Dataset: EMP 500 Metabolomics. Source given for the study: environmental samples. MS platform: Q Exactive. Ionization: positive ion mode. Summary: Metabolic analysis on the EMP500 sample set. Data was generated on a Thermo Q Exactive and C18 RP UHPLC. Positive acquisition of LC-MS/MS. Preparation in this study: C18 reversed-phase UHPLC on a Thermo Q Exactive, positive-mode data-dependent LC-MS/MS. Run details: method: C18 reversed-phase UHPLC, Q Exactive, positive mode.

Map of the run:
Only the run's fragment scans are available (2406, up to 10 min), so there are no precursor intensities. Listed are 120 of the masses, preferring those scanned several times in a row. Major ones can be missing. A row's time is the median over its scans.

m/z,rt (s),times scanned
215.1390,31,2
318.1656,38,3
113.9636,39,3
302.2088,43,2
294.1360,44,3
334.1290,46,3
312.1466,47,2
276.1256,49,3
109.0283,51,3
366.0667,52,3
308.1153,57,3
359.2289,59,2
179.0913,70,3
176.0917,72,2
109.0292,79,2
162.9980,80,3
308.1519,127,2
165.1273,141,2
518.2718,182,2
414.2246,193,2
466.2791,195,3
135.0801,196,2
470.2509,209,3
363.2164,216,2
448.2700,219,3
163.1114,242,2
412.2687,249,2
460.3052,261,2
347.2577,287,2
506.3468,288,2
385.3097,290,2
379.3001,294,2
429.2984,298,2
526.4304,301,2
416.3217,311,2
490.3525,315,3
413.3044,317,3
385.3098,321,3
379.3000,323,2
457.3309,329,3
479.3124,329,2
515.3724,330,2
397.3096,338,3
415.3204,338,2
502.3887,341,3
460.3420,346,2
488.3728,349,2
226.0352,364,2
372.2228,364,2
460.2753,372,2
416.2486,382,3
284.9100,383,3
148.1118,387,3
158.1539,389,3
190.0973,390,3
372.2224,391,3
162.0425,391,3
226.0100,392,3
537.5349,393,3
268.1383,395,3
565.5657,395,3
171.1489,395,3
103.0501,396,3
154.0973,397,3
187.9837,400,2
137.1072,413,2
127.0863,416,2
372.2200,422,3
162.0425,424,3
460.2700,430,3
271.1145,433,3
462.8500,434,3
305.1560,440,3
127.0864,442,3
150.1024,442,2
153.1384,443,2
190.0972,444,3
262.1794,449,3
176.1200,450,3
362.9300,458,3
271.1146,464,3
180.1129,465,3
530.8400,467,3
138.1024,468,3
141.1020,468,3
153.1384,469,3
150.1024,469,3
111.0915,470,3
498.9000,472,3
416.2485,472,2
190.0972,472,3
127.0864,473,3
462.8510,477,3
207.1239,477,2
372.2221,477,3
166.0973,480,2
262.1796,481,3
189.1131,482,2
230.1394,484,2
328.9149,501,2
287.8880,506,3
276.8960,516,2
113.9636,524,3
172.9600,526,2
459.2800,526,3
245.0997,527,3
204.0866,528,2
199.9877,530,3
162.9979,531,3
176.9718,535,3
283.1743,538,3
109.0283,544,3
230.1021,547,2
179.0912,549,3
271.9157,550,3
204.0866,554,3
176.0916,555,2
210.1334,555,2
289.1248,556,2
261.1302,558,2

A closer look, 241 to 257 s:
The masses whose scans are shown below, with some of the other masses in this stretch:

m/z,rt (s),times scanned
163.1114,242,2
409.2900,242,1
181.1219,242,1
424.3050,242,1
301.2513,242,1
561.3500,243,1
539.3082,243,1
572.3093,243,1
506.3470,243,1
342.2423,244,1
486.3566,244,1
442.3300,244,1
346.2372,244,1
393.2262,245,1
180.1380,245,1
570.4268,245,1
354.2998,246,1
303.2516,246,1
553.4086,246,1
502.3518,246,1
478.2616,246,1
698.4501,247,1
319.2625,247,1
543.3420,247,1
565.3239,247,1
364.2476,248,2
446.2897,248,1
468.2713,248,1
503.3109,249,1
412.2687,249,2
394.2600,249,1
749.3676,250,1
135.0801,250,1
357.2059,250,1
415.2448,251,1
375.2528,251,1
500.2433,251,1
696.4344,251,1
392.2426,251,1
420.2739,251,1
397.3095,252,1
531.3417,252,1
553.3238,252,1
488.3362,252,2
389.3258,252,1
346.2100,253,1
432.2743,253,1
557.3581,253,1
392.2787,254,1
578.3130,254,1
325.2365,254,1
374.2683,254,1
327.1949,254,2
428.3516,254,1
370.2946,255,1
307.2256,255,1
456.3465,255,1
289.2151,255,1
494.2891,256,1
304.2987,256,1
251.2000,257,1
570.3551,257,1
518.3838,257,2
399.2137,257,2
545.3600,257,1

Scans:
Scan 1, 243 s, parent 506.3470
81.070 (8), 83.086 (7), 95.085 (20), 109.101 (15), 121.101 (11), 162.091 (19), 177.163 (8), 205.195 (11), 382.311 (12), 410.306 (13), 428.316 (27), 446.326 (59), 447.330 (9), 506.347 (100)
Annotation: Composition C29H48NO6+; not identified further. Estimated probability 1.00.
Annotated peaks: m/z 81.070 C6H9+ | m/z 83.086 C6H11+ | m/z 95.085 C7H11+ | m/z 109.101 C8H13+ | m/z 121.101 C9H13+ | m/z 162.091 C10H12NO+ | m/z 177.163 C13H21+ | m/z 205.195 C15H25+ | m/z 382.311 C26H40NO+ (C3H8O5 lost) | m/z 410.306 C27H40NO2+ | m/z 428.316 C27H42NO3+ (C2H6O3 lost) | m/z 446.326 C27H44NO4+ (C2H4O2 lost) | m/z 506.347 C29H48NO6+ precursor

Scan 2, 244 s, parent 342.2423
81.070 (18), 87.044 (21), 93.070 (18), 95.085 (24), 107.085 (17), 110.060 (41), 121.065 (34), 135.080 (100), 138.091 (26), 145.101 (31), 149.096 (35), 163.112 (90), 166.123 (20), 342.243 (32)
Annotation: Composition C22H32NO2+; not identified further. Estimated probability 0.99.
Annotated peaks: m/z 81.070 C6H9+ | m/z 87.044 C4H7O2+ | m/z 93.070 C7H9+ | m/z 95.085 C7H11+ | m/z 107.085 C8H11+ | m/z 110.060 C6H8NO+ | m/z 121.065 C8H9O+ | m/z 135.080 C9H11O+ | m/z 138.091 C8H12NO+ | m/z 145.101 C11H13+ (C11H19NO2 lost) | m/z 149.096 C10H13O+ (C12H19NO lost) | m/z 163.112 C11H15O+ (C11H17NO lost) | m/z 166.123 C10H16NO+ (C12H16O lost) | m/z 342.243 C22H32NO2+ precursor

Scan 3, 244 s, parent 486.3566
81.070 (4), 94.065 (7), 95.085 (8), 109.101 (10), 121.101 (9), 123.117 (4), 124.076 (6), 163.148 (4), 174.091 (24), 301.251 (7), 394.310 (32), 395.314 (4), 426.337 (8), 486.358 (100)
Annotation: Composition C30H48NO4+; not identified further. Estimated probability 0.96.
Annotated peaks: m/z 81.070 C6H9+ | m/z 94.065 C6H8N+ | m/z 95.085 C7H11+ | m/z 109.101 C8H13+ | m/z 121.101 C9H13+ | m/z 123.117 C9H15+ | m/z 124.076 C7H10NO+ | m/z 163.148 C12H19+ | m/z 174.091 C11H12NO+ | m/z 301.251 C21H33O+ (C9H15NO3 lost) | m/z 394.310 C27H40NO+ (C3H8O3 lost) | m/z 426.337 C28H44NO2+ (C2H4O2 lost) | m/z 486.358 C30H48NO4+ precursor

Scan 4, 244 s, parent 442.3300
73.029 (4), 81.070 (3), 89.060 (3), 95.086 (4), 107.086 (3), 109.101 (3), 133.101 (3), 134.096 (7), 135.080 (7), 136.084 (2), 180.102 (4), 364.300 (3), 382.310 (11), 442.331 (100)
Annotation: Composition C28H44NO3+; not identified further. Estimated probability 0.99.
Annotated peaks: m/z 73.029 C3H5O2+ | m/z 81.070 C6H9+ | m/z 95.086 C7H11+ | m/z 107.086 C8H11+ | m/z 109.101 C8H13+ | m/z 133.101 C10H13+ | m/z 134.096 C9H12N+ | m/z 135.080 C9H11O+ | m/z 180.102 C10H14NO2+ | m/z 364.300 C26H38N+ (C2H6O3 lost) | m/z 382.310 C26H40NO+ (C2H4O2 lost) | m/z 442.331 C28H44NO3+ precursor

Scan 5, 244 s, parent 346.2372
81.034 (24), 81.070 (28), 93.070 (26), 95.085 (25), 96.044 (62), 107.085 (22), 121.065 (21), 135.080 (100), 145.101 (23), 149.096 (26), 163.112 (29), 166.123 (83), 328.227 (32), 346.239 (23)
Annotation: C21H32NO3+; most likely C21H31NO3 as [M+H]+. No structure assigned. Estimated probability 0.76.
Annotated peaks: m/z 81.034 C5H5O+ | m/z 81.070 C6H9+ | m/z 93.070 C7H9+ | m/z 95.085 C7H11+ | m/z 96.044 C5H6NO+ | m/z 107.085 C8H11+ | m/z 121.065 C8H9O+ | m/z 135.080 C9H11O+ | m/z 145.101 C11H13+ | m/z 149.096 C10H13O+ (C11H19NO2 lost) | m/z 163.112 C11H15O+ (C10H17NO2 lost) | m/z 166.123 C10H16NO+ (C11H16O2 lost) | m/z 328.227 C21H30NO2+ (H2O lost) | m/z 346.239 C21H32NO3+ precursor

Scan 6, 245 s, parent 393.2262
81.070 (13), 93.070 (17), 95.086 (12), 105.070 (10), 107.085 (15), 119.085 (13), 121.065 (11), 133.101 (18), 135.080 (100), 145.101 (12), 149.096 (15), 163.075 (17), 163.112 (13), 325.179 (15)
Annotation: Composition C22H33O6+; not identified further. Estimated probability 1.00.
Annotated peaks: m/z 81.070 C6H9+ | m/z 93.070 C7H9+ | m/z 95.086 C7H11+ | m/z 105.070 C8H9+ | m/z 107.085 C8H11+ | m/z 119.085 C9H11+ | m/z 121.065 C8H9O+ | m/z 133.101 C10H13+ | m/z 135.080 C9H11O+ | m/z 145.101 C11H13+ | m/z 149.096 C10H13O+ | m/z 163.075 C10H11O2+ | m/z 163.112 C11H15O+ | m/z 325.179 C21H25O3+

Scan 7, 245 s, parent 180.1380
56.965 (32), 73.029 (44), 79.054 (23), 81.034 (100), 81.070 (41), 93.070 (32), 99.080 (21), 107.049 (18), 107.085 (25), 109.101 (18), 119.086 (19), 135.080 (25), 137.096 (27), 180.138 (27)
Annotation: Composition C11H18NO+; not identified further. Estimated probability 0.97.
Annotated peaks: m/z 79.054 C6H7+ (C5H11NO lost) | m/z 81.034 C5H5O+ (C6H13N lost) | m/z 81.070 C6H9+ (C5H9NO lost) | m/z 93.070 C7H9+ (C4H9NO lost) | m/z 99.080 C6H11O+ (C5H7N lost) | m/z 107.049 C7H7O+ (C4H11N lost) | m/z 107.085 C8H11+ (C3H7NO lost) | m/z 109.101 C8H13+ (C3H5NO lost) | m/z 119.086 C9H11+ (C2H7NO lost) | m/z 135.080 C9H11O+ (C2H7N lost) | m/z 137.096 C9H13O+ (C2H5N lost) | m/z 180.138 C11H18NO+ precursor

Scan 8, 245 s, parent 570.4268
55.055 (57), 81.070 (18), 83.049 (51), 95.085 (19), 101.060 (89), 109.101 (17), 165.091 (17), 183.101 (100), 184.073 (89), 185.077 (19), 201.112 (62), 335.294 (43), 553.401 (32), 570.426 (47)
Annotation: Mass differences fit NH3 to 553.401. Formula candidates: C34H56N3O4+, score 0.62; C32H61NO5P+, score 0.16. If C34H56N3O4+: assigned ions: 553.401 C34H53N2O4+, 335.294 C22H39O2+, 201.112 C10H17O4+, 183.101 C10H15O3+, 165.091 C10H13O2+, 109.101 C8H13+, 101.060 C5H9O2+, 95.085 C7H11+, 83.049 C5H7O+, 81.070 C6H9+, 55.055 C4H7+.

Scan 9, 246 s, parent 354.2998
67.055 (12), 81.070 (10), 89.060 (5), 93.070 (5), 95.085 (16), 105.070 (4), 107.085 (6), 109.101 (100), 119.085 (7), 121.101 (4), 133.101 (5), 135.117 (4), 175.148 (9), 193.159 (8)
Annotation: Composition C21H40NO3+; not identified further. Estimated probability 1.00.
Annotated peaks: m/z 67.055 C5H7+ | m/z 81.070 C6H9+ | m/z 93.070 C7H9+ | m/z 95.085 C7H11+ | m/z 105.070 C8H9+ | m/z 107.085 C8H11+ | m/z 109.101 C8H13+ | m/z 119.085 C9H11+ | m/z 121.101 C9H13+ | m/z 133.101 C10H13+ | m/z 135.117 C10H15+ | m/z 175.148 C13H19+ | m/z 193.159 C13H21O+ (C8H19NO2 lost)

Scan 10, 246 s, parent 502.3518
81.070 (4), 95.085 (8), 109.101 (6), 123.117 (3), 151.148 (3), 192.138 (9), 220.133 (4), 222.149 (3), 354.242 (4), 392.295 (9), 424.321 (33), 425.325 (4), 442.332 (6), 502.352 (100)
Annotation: Composition C30H48NO5+; not identified further. Estimated probability 1.00.
Annotated peaks: m/z 81.070 C6H9+ | m/z 95.085 C7H11+ | m/z 109.101 C8H13+ | m/z 123.117 C9H15+ | m/z 151.148 C11H19+ | m/z 192.138 C12H18NO+ | m/z 220.133 C13H18NO2+ | m/z 222.149 C13H20NO2+ | m/z 354.242 C23H32NO2+ (C7H16O3 lost) | m/z 392.295 C27H38NO+ | m/z 424.321 C28H42NO2+ (C2H6O3 lost) | m/z 442.332 C28H44NO3+ (C2H4O2 lost) | m/z 502.352 C30H48NO5+ precursor

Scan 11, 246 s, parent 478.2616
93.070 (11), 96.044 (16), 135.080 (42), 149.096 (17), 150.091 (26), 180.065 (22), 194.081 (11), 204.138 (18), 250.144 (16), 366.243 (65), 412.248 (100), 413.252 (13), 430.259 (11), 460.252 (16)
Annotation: Composition C26H40NO5S+; not identified further. Estimated probability 0.99.
Annotated peaks: m/z 93.070 C7H9+ | m/z 96.044 C5H6NO+ | m/z 135.080 C9H11O+ | m/z 149.096 C10H13O+ | m/z 150.091 C9H12NO+ | m/z 180.065 C9H10NO3+ | m/z 194.081 C10H12NO3+ | m/z 204.138 C13H18NO+ | m/z 250.144 C14H20NO3+ | m/z 366.243 C24H32NO2+ | m/z 412.248 C25H34NO4+ | m/z 430.259 C25H36NO5+ (CH4S lost) | m/z 460.252 C26H38NO4S+ (H2O lost)

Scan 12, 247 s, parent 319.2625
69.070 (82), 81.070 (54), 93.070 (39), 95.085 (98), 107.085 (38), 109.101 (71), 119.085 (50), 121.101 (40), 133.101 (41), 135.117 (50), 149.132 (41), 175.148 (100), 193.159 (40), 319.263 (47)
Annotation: Composition C21H35O2+; not identified further. Estimated probability 0.99.
Annotated peaks: m/z 69.070 C5H9+ | m/z 81.070 C6H9+ | m/z 93.070 C7H9+ | m/z 95.085 C7H11+ | m/z 107.085 C8H11+ | m/z 109.101 C8H13+ | m/z 119.085 C9H11+ | m/z 121.101 C9H13+ (C12H22O2 lost) | m/z 133.101 C10H13+ (C11H22O2 lost) | m/z 135.117 C10H15+ (C11H20O2 lost) | m/z 149.132 C11H17+ (C10H18O2 lost) | m/z 175.148 C13H19+ (C8H16O2 lost) | m/z 193.159 C13H21O+ (C8H14O lost) | m/z 319.263 C21H35O2+ precursor

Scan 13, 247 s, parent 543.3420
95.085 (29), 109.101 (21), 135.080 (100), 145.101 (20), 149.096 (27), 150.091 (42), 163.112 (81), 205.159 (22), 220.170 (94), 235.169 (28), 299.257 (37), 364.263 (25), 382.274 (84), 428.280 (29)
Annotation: Composition C31H47N2O6+; not identified further. Estimated probability 0.93.
Annotated peaks: m/z 95.085 C7H11+ | m/z 109.101 C8H13+ | m/z 135.080 C9H11O+ | m/z 145.101 C11H13+ | m/z 149.096 C10H13O+ | m/z 150.091 C9H12NO+ | m/z 163.112 C11H15O+ | m/z 205.159 C14H21O+ | m/z 220.170 C14H22NO+ | m/z 235.169 C15H23O2+ | m/z 299.257 C18H35O3+ | m/z 364.263 C25H34NO+ (C6H13NO5 lost) | m/z 382.274 C25H36NO2+ (C6H11NO4 lost) | m/z 428.280 C26H38NO4+ (C5H9NO2 lost)

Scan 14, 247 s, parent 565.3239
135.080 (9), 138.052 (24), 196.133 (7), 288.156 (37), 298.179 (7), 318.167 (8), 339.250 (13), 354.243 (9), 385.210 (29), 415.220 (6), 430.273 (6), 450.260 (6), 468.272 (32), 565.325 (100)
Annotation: Composition C31H46N2NaO6+; not identified further. Another ion of the same compound would help confirm this. Estimated probability 0.92.
Annotated peaks: m/z 135.080 C9H11O+ | m/z 138.052 C5H9NNaO2+ | m/z 196.133 C11H18NO2+ | m/z 288.156 C15H23NNaO3+ | m/z 298.179 C19H24NO2+ | m/z 318.167 C16H25NNaO4+ | m/z 339.250 C18H36NaO4+ | m/z 354.243 C23H32NO2+ | m/z 385.210 C20H30N2NaO4+ (C11H16O2 lost) | m/z 415.220 C21H32N2NaO5+ (C10H14O lost) | m/z 450.260 C26H37NNaO4+ (C5H9NO2 lost) | m/z 468.272 C26H39NNaO5+ (C5H7NO lost) | m/z 565.325 C31H46N2NaO6+ precursor

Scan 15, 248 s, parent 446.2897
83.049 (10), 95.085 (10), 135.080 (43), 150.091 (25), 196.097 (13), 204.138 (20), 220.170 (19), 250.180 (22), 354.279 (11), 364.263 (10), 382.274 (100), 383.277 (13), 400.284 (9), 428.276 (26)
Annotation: Composition C26H40NO5+; not identified further. Estimated probability 1.00.
Annotated peaks: m/z 83.049 C5H7O+ | m/z 95.085 C7H11+ | m/z 135.080 C9H11O+ | m/z 150.091 C9H12NO+ | m/z 196.097 C10H14NO3+ | m/z 204.138 C13H18NO+ | m/z 220.170 C14H22NO+ | m/z 250.180 C15H24NO2+ (C11H16O3 lost) | m/z 354.279 C24H36NO+ (C2H4O4 lost) | m/z 364.263 C25H34NO+ | m/z 382.274 C25H36NO2+ (CH2O2 + H2O lost) | m/z 400.284 C25H38NO3+ (CH2O2 lost)

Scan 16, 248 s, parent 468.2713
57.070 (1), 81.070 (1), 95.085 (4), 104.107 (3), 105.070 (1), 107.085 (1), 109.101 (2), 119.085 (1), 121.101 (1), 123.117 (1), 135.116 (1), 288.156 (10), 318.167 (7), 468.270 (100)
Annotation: Tentative composition C26H39NNaO5+. Another ion of the same compound would help confirm this. Estimated probability 0.74.
Annotated peaks: m/z 57.070 C4H9+ | m/z 81.070 C6H9+ | m/z 95.085 C7H11+ | m/z 104.107 C5H14NO+ | m/z 105.070 C8H9+ | m/z 107.085 C8H11+ | m/z 109.101 C8H13+ | m/z 119.085 C9H11+ | m/z 121.101 C9H13+ | m/z 123.117 C9H15+ | m/z 135.116 C10H15+ | m/z 288.156 C15H23NNaO3+ (C11H16O2 lost) | m/z 318.167 C16H25NNaO4+ (C10H14O lost) | m/z 468.270 C26H39NNaO5+ precursor

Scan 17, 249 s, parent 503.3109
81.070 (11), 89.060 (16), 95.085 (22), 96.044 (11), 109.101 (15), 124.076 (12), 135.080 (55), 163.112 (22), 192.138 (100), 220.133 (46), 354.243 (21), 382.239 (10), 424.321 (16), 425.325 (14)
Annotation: Tentative composition C28H43N2O6+. Estimated probability 0.85.
Annotated peaks: m/z 81.070 C6H9+ | m/z 95.085 C7H11+ | m/z 96.044 C5H6NO+ | m/z 109.101 C8H13+ | m/z 124.076 C7H10NO+ | m/z 135.080 C9H11O+ | m/z 163.112 C11H15O+ | m/z 192.138 C12H18NO+ | m/z 220.133 C13H18NO2+ | m/z 354.243 C23H32NO2+ (C5H11NO4 lost) | m/z 382.239 C24H32NO3+ (C4H11NO3 lost)

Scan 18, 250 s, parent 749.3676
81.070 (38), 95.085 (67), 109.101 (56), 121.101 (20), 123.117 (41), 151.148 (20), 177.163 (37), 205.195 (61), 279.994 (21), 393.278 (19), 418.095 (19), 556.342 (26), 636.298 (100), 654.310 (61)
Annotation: Low-mass fragments fit 151.148 C11H19+, 123.117 C9H15+, 121.101 C9H13+, 109.101 C8H13+, 95.085 C7H11+, 81.070 C6H9+.

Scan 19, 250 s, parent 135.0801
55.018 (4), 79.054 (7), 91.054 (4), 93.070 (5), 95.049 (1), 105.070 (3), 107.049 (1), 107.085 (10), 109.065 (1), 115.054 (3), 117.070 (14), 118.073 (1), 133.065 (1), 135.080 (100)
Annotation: Composition C9H11O+; not identified further. Estimated probability 1.00.
Annotated peaks: m/z 55.018 C3H3O+ (C6H8 lost) | m/z 79.054 C6H7+ (C3H4O lost) | m/z 91.054 C7H7+ (C2H4O lost) | m/z 93.070 C7H9+ (C2H2O lost) | m/z 95.049 C6H7O+ (C3H4 lost) | m/z 105.070 C8H9+ (CH2O lost) | m/z 107.049 C7H7O+ (C2H4 lost) | m/z 107.085 C8H11+ (CO lost) | m/z 109.065 C7H9O+ (C2H2 lost) | m/z 117.070 C9H9+ (H2O lost) | m/z 135.080 C9H11O+ precursor

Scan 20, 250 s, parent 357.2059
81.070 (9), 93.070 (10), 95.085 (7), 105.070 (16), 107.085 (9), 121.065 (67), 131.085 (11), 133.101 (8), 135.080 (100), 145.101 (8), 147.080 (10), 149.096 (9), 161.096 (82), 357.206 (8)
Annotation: Composition C22H29O4+; not identified further. Estimated probability 1.00.
Annotated peaks: m/z 81.070 C6H9+ | m/z 93.070 C7H9+ | m/z 95.085 C7H11+ | m/z 105.070 C8H9+ | m/z 107.085 C8H11+ | m/z 121.065 C8H9O+ | m/z 131.085 C10H11+ | m/z 133.101 C10H13+ | m/z 135.080 C9H11O+ | m/z 145.101 C11H13+ | m/z 147.080 C10H11O+ | m/z 149.096 C10H13O+ | m/z 161.096 C11H13O+ (C11H16O3 lost) | m/z 357.206 C22H29O4+ precursor

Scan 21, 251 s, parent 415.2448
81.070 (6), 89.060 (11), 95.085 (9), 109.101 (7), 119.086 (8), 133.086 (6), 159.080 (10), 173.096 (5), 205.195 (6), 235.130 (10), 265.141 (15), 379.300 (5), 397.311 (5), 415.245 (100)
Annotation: C23H36NaO5+; most likely C23H36O5 as [M+Na]+. No structure assigned. Estimated probability 0.92.
Annotated peaks: m/z 81.070 C6H9+ | m/z 95.085 C7H11+ | m/z 109.101 C8H13+ | m/z 119.086 C9H11+ | m/z 159.080 C11H11O+ | m/z 173.096 C12H13O+ | m/z 205.195 C15H25+ | m/z 235.130 C12H20NaO3+ (C11H16O2 lost) | m/z 265.141 C13H22NaO4+ (C10H14O lost) | m/z 415.245 C23H36NaO5+ precursor

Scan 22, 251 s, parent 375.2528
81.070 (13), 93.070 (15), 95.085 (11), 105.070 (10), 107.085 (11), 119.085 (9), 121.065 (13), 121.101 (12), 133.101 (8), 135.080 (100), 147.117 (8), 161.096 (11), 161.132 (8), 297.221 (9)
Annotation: Composition C23H35O4+; not identified further. Estimated probability 1.00.
Annotated peaks: m/z 81.070 C6H9+ | m/z 93.070 C7H9+ | m/z 95.085 C7H11+ | m/z 105.070 C8H9+ | m/z 107.085 C8H11+ | m/z 119.085 C9H11+ | m/z 121.065 C8H9O+ | m/z 121.101 C9H13+ | m/z 133.101 C10H13+ | m/z 135.080 C9H11O+ | m/z 147.117 C11H15+ | m/z 161.096 C11H13O+ | m/z 161.132 C12H17+ | m/z 297.221 C21H29O+ (C2H6O3 lost)

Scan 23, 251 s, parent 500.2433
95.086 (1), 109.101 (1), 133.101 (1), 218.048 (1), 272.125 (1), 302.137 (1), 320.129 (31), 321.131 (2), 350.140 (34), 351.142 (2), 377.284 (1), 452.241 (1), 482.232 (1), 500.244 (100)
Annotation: C26H39NNaO5S+; most likely C26H39NO5S as [M+Na]+. No structure assigned. Another ion of the same compound would help confirm this. Estimated probability 0.86.
Annotated peaks: m/z 320.129 C15H23NNaO3S+ (C11H16O2 lost) | m/z 350.140 C16H25NNaO4S+ (C10H14O lost) | m/z 500.244 C26H39NNaO5S+ precursor

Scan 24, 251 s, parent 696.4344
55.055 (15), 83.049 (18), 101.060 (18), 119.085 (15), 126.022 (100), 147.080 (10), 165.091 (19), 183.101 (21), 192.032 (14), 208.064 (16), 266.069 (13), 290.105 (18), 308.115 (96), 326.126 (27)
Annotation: Tentative composition C30H66NO16+. A better scan would help confirm this.

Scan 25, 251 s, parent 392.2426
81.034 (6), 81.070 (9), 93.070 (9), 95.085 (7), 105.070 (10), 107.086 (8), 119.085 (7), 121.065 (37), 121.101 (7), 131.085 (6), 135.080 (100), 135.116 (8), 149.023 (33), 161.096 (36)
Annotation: Composition C22H34NO5+; not identified further. Estimated probability 0.99.
Annotated peaks: m/z 81.034 C5H5O+ | m/z 81.070 C6H9+ | m/z 93.070 C7H9+ | m/z 95.085 C7H11+ | m/z 105.070 C8H9+ | m/z 107.086 C8H11+ | m/z 119.085 C9H11+ | m/z 121.065 C8H9O+ | m/z 121.101 C9H13+ | m/z 131.085 C10H11+ | m/z 135.080 C9H11O+ | m/z 135.116 C10H15+ | m/z 149.023 C8H5O3+ | m/z 161.096 C11H13O+

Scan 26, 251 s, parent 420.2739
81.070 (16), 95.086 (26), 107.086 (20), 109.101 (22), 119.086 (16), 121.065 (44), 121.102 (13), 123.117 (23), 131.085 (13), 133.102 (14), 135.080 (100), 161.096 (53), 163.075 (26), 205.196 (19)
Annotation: C24H38NO5+; most likely C24H34O5 as [M+NH4]+. No structure assigned. Estimated probability 0.84.
Annotated peaks: m/z 81.070 C6H9+ | m/z 95.086 C7H11+ | m/z 107.086 C8H11+ | m/z 109.101 C8H13+ | m/z 119.086 C9H11+ | m/z 121.065 C8H9O+ | m/z 121.102 C9H13+ | m/z 123.117 C9H15+ | m/z 131.085 C10H11+ | m/z 133.102 C10H13+ | m/z 135.080 C9H11O+ | m/z 161.096 C11H13O+ | m/z 163.075 C10H11O2+ | m/z 205.196 C15H25+

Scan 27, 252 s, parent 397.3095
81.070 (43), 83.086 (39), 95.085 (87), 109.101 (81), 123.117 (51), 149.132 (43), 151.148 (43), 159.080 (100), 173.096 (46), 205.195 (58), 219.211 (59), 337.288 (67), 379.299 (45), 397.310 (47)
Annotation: Composition C27H41O2+; not identified further. Estimated probability 1.00.
Annotated peaks: m/z 81.070 C6H9+ | m/z 83.086 C6H11+ | m/z 95.085 C7H11+ | m/z 109.101 C8H13+ | m/z 123.117 C9H15+ | m/z 149.132 C11H17+ | m/z 151.148 C11H19+ | m/z 159.080 C11H11O+ | m/z 173.096 C12H13O+ | m/z 205.195 C15H25+ (C12H16O2 lost) | m/z 219.211 C16H27+ (C11H14O2 lost) | m/z 337.288 C25H37+ (C2H4O2 lost) | m/z 379.299 C27H39O+ (H2O lost) | m/z 397.310 C27H41O2+ precursor

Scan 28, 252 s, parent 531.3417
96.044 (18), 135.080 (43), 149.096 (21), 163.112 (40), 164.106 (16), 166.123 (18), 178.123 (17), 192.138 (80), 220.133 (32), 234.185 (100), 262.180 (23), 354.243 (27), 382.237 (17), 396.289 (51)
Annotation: C30H47N2O6+; most likely C30H46N2O6 as [M+H]+. No structure assigned. Estimated probability 0.82.
Annotated peaks: m/z 96.044 C5H6NO+ | m/z 135.080 C9H11O+ | m/z 149.096 C10H13O+ | m/z 163.112 C11H15O+ | m/z 164.106 C10H14NO+ | m/z 166.123 C10H16NO+ | m/z 178.123 C11H16NO+ | m/z 192.138 C12H18NO+ | m/z 220.133 C13H18NO2+ | m/z 234.185 C15H24NO+ | m/z 262.180 C16H24NO2+ | m/z 354.243 C23H32NO2+ (C7H15NO4 lost) | m/z 382.237 C24H32NO3+ (C6H15NO3 lost) | m/z 396.289 C26H38NO2+ (C4H9NO4 lost)

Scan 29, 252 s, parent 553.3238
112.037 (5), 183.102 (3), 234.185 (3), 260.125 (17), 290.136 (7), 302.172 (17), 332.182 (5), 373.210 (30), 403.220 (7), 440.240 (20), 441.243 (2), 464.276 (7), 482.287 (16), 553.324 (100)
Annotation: Appears at about the same time as scan 28, and together they fit one molecule, C30H46N2O6, as [M+H]+ there and [M+Na]+ here. So this ion is probably C30H46N2NaO6+.
Annotated peaks: m/z 112.037 C3H7NNaO2+ | m/z 183.102 C10H15O3+ | m/z 234.185 C15H24NO+ | m/z 260.125 C13H19NNaO3+ | m/z 290.136 C14H21NNaO4+ | m/z 302.172 C16H25NNaO3+ | m/z 332.182 C17H27NNaO4+ | m/z 373.210 C19H30N2NaO4+ (C11H16O2 lost) | m/z 403.220 C20H32N2NaO5+ (C10H14O lost) | m/z 440.240 C24H35NNaO5+ (C6H11NO lost) | m/z 464.276 C27H39NNaO4+ (C3H7NO2 lost) | m/z 482.287 C27H41NNaO5+ (C3H5NO lost) | m/z 553.324 C30H46N2NaO6+ precursor

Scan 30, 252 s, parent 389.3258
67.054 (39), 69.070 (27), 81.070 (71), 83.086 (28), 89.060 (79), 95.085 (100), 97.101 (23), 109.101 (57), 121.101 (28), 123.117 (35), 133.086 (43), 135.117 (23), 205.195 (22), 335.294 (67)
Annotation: C22H45O5+; most likely C22H44O5 as [M+H]+. No structure assigned. Estimated probability 0.97.
Annotated peaks: m/z 67.054 C5H7+ | m/z 69.070 C5H9+ | m/z 81.070 C6H9+ | m/z 83.086 C6H11+ | m/z 95.085 C7H11+ | m/z 97.101 C7H13+ | m/z 109.101 C8H13+ | m/z 121.101 C9H13+ | m/z 123.117 C9H15+ | m/z 135.117 C10H15+ | m/z 205.195 C15H25+ | m/z 335.294 C22H39O2+ (3 H2O lost)

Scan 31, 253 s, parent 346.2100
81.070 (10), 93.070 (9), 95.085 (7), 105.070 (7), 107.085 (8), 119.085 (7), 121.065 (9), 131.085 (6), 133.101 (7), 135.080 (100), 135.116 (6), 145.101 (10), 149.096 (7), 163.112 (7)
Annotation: Low-mass fragments fit 163.112 C11H15O+, 149.096 C10H13O+, 145.101 C11H13+, 135.116 C10H15+, 135.080 C9H11O+, 133.101 C10H13+, 131.085 C10H11+, 121.065 C8H9O+, 119.085 C9H11+, 107.085 C8H11+, 105.070 C8H9+, 95.085 C7H11+, 93.070 C7H9+, 81.070 C6H9+. Formula candidates: C17H29N3NaO3+, score 0.08.

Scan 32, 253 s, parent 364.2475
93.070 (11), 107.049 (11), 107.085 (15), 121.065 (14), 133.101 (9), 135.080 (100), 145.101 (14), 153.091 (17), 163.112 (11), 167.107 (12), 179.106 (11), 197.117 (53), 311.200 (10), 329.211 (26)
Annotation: Composition C21H34NO4+; not identified further. Estimated probability 1.00.
Annotated peaks: m/z 93.070 C7H9+ | m/z 107.049 C7H7O+ | m/z 107.085 C8H11+ | m/z 121.065 C8H9O+ | m/z 133.101 C10H13+ | m/z 135.080 C9H11O+ | m/z 145.101 C11H13+ | m/z 153.091 C9H13O2+ | m/z 163.112 C11H15O+ | m/z 167.107 C10H15O2+ (C11H19NO2 lost) | m/z 179.106 C11H15O2+ (C10H19NO2 lost) | m/z 197.117 C11H17O3+ (C10H17NO lost) | m/z 311.200 C21H27O2+ (2 H2O + NH3 lost) | m/z 329.211 C21H29O3+ (H2O + NH3 lost)

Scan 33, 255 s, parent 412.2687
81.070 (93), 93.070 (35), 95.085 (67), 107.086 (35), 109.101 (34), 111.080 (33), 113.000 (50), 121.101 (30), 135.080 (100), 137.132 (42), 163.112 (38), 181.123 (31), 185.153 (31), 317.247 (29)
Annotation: Tentative composition C22H38NO6+. Estimated probability 0.83.
Annotated peaks: m/z 81.070 C6H9+ | m/z 93.070 C7H9+ | m/z 95.085 C7H11+ | m/z 107.086 C8H11+ | m/z 109.101 C8H13+ | m/z 111.080 C7H11O+ | m/z 121.101 C9H13+ | m/z 135.080 C9H11O+ | m/z 137.132 C10H17+ | m/z 163.112 C11H15O+ | m/z 181.123 C11H17O2+ | m/z 185.153 C11H21O2+ | m/z 317.247 C21H33O2+ (CH5NO4 lost)

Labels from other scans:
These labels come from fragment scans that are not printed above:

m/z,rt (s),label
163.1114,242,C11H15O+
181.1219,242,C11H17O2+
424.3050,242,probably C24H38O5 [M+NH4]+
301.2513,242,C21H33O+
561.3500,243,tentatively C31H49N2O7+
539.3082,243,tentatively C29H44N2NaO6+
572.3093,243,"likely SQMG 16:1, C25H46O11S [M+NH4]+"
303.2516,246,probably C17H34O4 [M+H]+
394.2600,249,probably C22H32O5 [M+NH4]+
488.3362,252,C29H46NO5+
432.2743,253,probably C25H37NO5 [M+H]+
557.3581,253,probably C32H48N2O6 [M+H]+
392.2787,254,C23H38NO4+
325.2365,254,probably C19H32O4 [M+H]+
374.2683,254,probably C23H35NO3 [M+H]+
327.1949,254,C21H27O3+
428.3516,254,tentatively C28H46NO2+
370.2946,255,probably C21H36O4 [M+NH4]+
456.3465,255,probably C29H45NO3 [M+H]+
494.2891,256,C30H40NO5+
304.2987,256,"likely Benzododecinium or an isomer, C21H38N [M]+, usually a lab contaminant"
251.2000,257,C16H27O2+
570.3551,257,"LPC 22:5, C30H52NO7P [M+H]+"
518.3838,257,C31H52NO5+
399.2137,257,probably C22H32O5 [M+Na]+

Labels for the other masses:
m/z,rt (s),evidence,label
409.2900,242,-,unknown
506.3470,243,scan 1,C29H48NO6+
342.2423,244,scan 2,C22H32NO2+
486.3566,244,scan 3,C30H48NO4+
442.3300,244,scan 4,C28H44NO3+
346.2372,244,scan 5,probably C21H31NO3 [M+H]+
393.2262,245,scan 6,C22H33O6+
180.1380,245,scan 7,C11H18NO+
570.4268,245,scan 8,unknown
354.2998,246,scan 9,C21H40NO3+
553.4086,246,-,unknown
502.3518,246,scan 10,C30H48NO5+
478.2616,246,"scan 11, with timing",probably [M+H]+ of the molecule that gives 500.2433 (C26H39NO5S)
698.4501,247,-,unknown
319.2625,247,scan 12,C21H35O2+
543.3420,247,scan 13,C31H47N2O6+
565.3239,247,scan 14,probably C31H46N2NaO6+
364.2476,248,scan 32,C21H34NO4+
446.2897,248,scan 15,C26H40NO5+
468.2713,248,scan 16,tentatively C26H39NNaO5+
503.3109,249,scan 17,tentatively C28H43N2O6+
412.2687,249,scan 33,tentatively C22H38NO6+
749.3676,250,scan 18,unknown
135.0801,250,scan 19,C9H11O+
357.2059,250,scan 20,C22H29O4+
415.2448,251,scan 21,probably C23H36O5 [M+Na]+
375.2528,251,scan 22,C23H35O4+
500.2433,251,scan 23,probably C26H39NO5S [M+Na]+
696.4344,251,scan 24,tentatively C30H66NO16+
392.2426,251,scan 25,C22H34NO5+
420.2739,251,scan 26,probably C24H34O5 [M+NH4]+
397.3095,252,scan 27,C27H41O2+
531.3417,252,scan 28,probably C30H46N2O6 [M+H]+
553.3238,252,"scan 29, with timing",probably [M+Na]+ of the molecule that gives 531.3417 (C30H46N2O6)
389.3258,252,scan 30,probably C22H44O5 [M+H]+
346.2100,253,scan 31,unknown
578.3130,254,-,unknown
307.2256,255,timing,probably [M+H-H2O]+ of the molecule that gives 325.2365 (C19H32O4)
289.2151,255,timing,probably [M+H-2H2O]+ of the molecule that gives 325.2365 (C19H32O4)
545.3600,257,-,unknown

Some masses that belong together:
- At 251 s, 2 masses probably come from one molecule, C26H39NO5S: 500.2433 [M+Na]+ and 478.2616 [M+H]+.
- At 252 s, 2 masses probably come from one molecule, C30H46N2O6: 531.3417 [M+H]+ and 553.3238 [M+Na]+.
- At 254 s, 3 masses probably come from one molecule, C19H32O4: 325.2365 [M+H]+, 307.2256 [M+H-H2O]+ and 289.2151 [M+H-2H2O]+.